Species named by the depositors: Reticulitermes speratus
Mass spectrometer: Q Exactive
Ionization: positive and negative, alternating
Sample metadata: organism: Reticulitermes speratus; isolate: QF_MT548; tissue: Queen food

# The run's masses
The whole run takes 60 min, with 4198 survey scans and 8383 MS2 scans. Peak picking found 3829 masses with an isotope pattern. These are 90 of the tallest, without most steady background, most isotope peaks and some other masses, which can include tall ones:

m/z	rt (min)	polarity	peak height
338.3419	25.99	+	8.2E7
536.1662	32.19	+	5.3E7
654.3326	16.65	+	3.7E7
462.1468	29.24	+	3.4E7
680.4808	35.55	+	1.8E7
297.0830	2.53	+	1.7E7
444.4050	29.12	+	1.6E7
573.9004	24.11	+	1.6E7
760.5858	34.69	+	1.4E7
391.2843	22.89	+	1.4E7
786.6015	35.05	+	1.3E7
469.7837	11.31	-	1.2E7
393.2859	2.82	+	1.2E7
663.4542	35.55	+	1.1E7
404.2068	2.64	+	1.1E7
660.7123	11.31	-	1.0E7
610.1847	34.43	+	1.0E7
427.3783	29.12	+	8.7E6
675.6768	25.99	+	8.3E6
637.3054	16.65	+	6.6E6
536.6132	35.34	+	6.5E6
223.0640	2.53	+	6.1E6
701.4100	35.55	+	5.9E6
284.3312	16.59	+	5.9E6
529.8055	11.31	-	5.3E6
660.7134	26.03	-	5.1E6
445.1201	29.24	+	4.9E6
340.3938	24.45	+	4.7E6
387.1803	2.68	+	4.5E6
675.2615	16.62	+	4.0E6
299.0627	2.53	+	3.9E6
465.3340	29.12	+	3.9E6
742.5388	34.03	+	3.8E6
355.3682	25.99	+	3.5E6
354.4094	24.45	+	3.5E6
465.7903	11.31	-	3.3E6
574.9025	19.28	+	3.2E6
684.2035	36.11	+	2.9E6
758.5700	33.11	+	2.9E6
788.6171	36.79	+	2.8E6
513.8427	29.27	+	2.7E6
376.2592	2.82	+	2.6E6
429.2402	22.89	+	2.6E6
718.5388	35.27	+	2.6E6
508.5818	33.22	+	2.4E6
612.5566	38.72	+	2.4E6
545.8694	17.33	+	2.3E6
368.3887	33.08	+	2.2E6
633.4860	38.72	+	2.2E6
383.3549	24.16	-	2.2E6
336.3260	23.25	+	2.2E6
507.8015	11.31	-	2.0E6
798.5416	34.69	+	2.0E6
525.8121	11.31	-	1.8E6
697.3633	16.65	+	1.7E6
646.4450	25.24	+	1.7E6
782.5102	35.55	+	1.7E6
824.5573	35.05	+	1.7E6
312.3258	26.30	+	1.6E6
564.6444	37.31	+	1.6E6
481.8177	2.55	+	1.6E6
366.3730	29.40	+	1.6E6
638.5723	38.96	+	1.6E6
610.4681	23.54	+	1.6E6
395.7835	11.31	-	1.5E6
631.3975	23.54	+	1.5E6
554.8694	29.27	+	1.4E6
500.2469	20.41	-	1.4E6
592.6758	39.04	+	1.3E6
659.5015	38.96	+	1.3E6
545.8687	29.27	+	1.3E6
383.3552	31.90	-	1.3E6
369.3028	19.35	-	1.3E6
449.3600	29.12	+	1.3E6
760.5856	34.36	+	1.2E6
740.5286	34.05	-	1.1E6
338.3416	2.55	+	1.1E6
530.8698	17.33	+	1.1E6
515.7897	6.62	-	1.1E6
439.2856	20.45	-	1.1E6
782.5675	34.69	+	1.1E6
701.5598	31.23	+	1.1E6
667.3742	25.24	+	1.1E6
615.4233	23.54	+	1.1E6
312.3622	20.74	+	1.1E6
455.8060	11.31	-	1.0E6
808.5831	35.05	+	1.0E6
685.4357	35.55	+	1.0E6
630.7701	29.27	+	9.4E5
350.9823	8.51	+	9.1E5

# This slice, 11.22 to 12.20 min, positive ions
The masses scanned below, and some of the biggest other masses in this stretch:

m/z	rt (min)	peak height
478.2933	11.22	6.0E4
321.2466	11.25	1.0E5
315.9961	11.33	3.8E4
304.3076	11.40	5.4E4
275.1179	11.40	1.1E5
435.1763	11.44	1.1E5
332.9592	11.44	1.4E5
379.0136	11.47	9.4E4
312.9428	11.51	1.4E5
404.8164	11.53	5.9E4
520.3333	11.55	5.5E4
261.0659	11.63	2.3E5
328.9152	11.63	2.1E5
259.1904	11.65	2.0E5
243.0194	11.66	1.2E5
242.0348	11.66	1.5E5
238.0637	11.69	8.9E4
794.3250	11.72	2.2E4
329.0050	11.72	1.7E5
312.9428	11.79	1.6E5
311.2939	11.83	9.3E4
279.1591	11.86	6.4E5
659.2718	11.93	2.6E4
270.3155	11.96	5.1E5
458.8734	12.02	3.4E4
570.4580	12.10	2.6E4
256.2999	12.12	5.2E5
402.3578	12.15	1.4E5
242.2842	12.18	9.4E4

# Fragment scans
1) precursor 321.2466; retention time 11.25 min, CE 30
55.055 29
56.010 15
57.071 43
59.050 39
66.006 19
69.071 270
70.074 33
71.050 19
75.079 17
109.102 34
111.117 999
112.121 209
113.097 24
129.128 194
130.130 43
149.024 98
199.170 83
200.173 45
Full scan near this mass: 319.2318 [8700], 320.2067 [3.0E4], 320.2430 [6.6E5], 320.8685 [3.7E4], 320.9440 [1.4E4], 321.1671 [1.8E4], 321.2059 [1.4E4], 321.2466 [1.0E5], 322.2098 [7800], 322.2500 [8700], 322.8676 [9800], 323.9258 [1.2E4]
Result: Likely formula C16H30O5 ([M+NH4]+, ion C16H34NO5+). The selected precursor is its M+1 isotope peak.

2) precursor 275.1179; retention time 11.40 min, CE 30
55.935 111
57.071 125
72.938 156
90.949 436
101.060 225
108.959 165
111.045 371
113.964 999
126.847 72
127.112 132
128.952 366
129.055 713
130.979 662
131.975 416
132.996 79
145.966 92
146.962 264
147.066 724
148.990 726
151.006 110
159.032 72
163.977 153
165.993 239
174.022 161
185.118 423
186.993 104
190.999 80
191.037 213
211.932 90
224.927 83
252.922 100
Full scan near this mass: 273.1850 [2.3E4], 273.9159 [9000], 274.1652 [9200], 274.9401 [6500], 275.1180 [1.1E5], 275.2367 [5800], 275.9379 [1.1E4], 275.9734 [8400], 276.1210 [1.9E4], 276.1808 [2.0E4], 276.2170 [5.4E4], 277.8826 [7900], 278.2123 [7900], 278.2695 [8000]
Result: Likely iron adduct ion: FeC11H25NO3+.

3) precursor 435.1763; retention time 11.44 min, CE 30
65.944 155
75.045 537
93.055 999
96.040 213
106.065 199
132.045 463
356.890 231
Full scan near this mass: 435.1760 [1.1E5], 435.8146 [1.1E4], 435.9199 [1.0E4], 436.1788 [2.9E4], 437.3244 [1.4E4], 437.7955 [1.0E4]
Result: Best ion formula, uncertain: C21H27N2O8+. Another ion of the same compound would help confirm this.
Fragment ions:
- 75.045 C3H7O2+
- 93.055 C3H9O3+
- 106.065 C7H8N+
- 132.045 C8H6NO+

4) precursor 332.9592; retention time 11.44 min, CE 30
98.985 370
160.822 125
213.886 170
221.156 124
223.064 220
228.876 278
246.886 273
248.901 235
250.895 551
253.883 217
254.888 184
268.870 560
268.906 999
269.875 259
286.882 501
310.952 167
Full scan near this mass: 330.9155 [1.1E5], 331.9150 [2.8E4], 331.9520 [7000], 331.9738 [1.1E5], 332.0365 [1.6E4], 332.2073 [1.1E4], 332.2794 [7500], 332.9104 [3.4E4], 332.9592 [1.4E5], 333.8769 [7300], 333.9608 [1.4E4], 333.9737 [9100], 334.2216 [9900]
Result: Reads as inorganic or metal-containing ion.

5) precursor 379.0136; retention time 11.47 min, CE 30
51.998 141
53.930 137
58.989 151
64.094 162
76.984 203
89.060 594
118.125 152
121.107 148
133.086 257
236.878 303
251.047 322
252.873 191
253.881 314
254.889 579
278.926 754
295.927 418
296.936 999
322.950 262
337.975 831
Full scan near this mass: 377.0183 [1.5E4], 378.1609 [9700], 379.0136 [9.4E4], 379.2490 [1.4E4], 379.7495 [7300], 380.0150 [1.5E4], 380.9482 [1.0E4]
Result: Reads as inorganic or metal-containing ion.

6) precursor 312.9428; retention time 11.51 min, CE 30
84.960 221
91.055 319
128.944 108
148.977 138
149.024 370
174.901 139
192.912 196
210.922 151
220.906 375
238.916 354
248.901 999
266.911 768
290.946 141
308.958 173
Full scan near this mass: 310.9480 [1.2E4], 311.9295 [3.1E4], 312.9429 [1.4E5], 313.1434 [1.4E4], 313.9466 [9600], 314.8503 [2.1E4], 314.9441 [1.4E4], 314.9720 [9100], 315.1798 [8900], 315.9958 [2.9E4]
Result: Reads as inorganic or metal-containing ion.

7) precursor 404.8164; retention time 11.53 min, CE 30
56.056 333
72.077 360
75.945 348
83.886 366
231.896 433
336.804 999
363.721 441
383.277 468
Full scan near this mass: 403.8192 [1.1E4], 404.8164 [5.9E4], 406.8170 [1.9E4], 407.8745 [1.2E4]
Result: Reads as inorganic or metal-containing ion.

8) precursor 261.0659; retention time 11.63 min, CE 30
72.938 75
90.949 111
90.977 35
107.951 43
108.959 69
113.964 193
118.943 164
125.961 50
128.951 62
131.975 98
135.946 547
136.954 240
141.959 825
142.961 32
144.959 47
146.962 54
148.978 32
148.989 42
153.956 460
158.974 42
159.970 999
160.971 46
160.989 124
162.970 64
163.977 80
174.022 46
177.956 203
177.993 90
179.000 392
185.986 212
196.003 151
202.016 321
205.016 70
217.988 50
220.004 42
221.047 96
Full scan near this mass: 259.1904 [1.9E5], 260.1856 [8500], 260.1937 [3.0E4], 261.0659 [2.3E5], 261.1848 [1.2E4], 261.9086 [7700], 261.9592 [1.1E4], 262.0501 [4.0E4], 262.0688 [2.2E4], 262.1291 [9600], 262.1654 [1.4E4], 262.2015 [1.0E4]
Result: Likely iron adduct ion: FeC9H19NO4+.

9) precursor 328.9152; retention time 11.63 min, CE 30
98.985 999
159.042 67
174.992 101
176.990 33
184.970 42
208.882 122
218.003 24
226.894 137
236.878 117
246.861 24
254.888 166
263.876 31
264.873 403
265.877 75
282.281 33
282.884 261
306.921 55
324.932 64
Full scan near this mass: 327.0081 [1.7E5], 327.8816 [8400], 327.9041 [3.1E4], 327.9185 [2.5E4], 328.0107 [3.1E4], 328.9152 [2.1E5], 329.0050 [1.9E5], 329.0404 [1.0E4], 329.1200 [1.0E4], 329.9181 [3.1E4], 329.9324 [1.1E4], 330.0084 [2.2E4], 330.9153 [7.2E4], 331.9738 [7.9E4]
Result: Reads as inorganic or metal-containing ion.

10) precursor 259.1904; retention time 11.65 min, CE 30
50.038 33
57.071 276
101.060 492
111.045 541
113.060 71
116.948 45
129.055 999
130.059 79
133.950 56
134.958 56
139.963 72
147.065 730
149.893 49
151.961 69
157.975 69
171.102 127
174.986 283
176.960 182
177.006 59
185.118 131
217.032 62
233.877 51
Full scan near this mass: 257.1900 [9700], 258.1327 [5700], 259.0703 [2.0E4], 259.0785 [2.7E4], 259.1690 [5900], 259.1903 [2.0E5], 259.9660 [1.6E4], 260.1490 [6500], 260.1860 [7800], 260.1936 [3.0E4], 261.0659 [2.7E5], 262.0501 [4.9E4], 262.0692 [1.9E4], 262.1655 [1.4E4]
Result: Likely formula C14H26O4 ([M+H]+, ion C14H27O4+).
Fragment ions:
- 57.071 C4H9+
- 101.060 C5H9O2+
- 111.045 C6H7O2+
- 113.060 C6H9O2+
- 129.055 C6H9O3+
- 147.065 C6H11O4+
- 171.102 C9H15O3+ (loss of C5H12O)
- 185.118 C10H17O3+ (loss of C4H10O)

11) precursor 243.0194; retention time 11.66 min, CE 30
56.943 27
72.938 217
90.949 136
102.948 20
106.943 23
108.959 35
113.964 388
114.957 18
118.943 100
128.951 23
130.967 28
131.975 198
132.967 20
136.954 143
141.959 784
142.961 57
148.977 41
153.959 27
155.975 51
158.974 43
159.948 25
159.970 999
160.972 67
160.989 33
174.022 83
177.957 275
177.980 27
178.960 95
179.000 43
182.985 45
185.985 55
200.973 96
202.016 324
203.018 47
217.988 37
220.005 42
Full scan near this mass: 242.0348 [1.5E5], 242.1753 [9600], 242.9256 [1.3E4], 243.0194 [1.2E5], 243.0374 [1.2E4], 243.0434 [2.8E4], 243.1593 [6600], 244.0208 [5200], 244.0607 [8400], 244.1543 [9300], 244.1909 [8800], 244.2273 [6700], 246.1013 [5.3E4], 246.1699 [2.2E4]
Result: Reads as inorganic or metal-containing ion.

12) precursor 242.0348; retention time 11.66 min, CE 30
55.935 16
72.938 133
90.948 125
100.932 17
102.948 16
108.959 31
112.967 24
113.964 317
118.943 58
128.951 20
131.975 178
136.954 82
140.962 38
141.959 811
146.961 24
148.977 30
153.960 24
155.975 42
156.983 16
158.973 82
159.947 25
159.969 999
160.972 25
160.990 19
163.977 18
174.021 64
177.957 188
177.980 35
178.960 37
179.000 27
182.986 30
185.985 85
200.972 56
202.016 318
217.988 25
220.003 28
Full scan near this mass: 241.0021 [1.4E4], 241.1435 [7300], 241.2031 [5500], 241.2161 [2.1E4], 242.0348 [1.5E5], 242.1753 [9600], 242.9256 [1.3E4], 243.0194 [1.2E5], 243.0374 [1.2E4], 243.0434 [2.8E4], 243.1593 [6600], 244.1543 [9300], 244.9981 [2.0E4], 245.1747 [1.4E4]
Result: Reads as inorganic or metal-containing ion.

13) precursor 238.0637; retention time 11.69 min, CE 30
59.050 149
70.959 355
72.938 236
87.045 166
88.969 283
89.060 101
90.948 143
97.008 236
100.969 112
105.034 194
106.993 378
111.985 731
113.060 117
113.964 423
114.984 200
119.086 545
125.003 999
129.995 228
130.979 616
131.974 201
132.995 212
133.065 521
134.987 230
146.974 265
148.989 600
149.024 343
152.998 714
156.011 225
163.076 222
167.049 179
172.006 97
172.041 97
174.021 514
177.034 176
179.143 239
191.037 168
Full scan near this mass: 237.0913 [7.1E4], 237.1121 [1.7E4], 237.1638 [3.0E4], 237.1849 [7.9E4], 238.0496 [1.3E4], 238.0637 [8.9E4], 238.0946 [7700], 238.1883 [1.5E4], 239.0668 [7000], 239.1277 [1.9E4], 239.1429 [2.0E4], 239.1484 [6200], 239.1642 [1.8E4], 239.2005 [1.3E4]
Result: No confident match or formula.

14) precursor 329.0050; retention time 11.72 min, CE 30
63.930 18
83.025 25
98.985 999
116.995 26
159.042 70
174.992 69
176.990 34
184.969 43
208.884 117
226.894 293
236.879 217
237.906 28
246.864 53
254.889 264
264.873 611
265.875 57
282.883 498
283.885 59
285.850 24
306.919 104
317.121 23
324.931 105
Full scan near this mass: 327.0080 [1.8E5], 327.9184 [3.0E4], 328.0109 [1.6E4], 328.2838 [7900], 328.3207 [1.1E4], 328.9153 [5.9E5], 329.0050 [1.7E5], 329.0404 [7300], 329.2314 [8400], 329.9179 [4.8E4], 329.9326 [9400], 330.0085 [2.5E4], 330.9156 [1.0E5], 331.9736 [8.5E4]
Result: Reads as inorganic or metal-containing ion. The spectrum may be mixed.

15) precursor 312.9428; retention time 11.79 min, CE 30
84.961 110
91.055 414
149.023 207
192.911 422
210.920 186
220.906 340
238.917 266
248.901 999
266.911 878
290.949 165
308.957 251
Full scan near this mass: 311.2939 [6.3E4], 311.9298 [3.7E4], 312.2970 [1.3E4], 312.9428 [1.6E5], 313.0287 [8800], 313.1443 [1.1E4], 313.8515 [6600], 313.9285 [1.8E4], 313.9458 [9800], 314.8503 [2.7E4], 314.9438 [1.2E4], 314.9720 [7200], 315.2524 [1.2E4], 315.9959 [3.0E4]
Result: Reads as inorganic or metal-containing ion.

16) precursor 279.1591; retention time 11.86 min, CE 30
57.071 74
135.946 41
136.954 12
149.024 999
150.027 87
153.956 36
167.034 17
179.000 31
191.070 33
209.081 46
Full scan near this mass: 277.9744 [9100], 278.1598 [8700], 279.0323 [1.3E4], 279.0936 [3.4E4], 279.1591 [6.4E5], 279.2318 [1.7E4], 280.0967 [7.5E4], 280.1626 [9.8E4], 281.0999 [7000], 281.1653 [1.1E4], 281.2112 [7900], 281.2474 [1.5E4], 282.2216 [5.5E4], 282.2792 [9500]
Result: Tentatively Dibutyl phthalate, CCCCOC(=O)c1ccccc1C(=O)OCCCC or a related isomer (C16H22O4, [M+H]+). Likely class: Benzene and substituted derivatives.
Fragment ions:
- 57.071 C4H9+
- 149.024 C8H5O3+
- 209.081 C11H13O4+ (loss of C5H10)

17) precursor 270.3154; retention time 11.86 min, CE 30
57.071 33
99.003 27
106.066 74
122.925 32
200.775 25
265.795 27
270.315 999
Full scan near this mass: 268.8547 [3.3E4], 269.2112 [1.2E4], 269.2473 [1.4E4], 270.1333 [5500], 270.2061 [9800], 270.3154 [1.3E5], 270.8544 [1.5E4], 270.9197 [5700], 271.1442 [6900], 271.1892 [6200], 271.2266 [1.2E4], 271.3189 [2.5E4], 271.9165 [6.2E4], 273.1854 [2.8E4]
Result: Best ion formula, uncertain: C18H40N+.

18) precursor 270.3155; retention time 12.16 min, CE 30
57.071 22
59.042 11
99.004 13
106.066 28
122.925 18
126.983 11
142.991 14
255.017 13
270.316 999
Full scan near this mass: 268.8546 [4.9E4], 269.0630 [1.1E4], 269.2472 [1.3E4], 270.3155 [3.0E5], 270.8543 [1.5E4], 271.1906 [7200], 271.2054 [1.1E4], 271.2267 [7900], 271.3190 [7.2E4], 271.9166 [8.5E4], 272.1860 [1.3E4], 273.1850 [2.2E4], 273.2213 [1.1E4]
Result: Best ion formula, uncertain: C18H40N+.

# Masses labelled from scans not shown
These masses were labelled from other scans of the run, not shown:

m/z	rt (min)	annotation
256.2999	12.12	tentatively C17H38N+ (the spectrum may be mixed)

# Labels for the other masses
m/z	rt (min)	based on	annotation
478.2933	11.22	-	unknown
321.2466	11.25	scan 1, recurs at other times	perhaps an isotope peak of C16H34NO5+ (perhaps background, or a peak's tail)
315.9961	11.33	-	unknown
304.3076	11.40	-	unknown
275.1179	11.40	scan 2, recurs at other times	probably an iron adduct ion (perhaps background, or a peak's tail)
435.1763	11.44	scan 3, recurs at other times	tentatively C21H27N2O8+ (perhaps background, or a peak's tail)
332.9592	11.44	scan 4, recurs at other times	probably an inorganic or metal-containing ion (perhaps background, or a peak's tail)
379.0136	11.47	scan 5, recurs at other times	probably an inorganic or metal-containing ion (perhaps background, or a peak's tail)
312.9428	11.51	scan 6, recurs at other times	probably an inorganic or metal-containing ion (perhaps background, or a peak's tail)
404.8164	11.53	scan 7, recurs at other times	probably an inorganic or metal-containing ion (perhaps background, or a peak's tail)
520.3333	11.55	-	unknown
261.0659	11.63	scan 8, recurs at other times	probably an iron adduct ion (perhaps background, or a peak's tail)
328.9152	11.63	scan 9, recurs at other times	probably an inorganic or metal-containing ion (perhaps background, or a peak's tail)
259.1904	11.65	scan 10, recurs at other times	probably C14H26O4 [M+H]+ (perhaps background, or a peak's tail)
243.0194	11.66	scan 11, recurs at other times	probably an inorganic or metal-containing ion (perhaps background, or a peak's tail)
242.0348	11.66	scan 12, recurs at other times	probably an inorganic or metal-containing ion (perhaps background, or a peak's tail)
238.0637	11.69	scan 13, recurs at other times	unknown (perhaps background, or a peak's tail)
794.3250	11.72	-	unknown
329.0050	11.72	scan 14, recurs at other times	probably an inorganic or metal-containing ion (perhaps background, or a peak's tail)
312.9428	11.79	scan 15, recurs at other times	probably an inorganic or metal-containing ion (perhaps background, or a peak's tail)
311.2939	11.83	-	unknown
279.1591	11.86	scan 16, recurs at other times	tentatively Dibutyl phthalate or an isomer, C16H22O4 [M+H]+, usually a lab contaminant (perhaps background, or a peak's tail)
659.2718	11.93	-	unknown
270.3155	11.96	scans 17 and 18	tentatively C18H40N+
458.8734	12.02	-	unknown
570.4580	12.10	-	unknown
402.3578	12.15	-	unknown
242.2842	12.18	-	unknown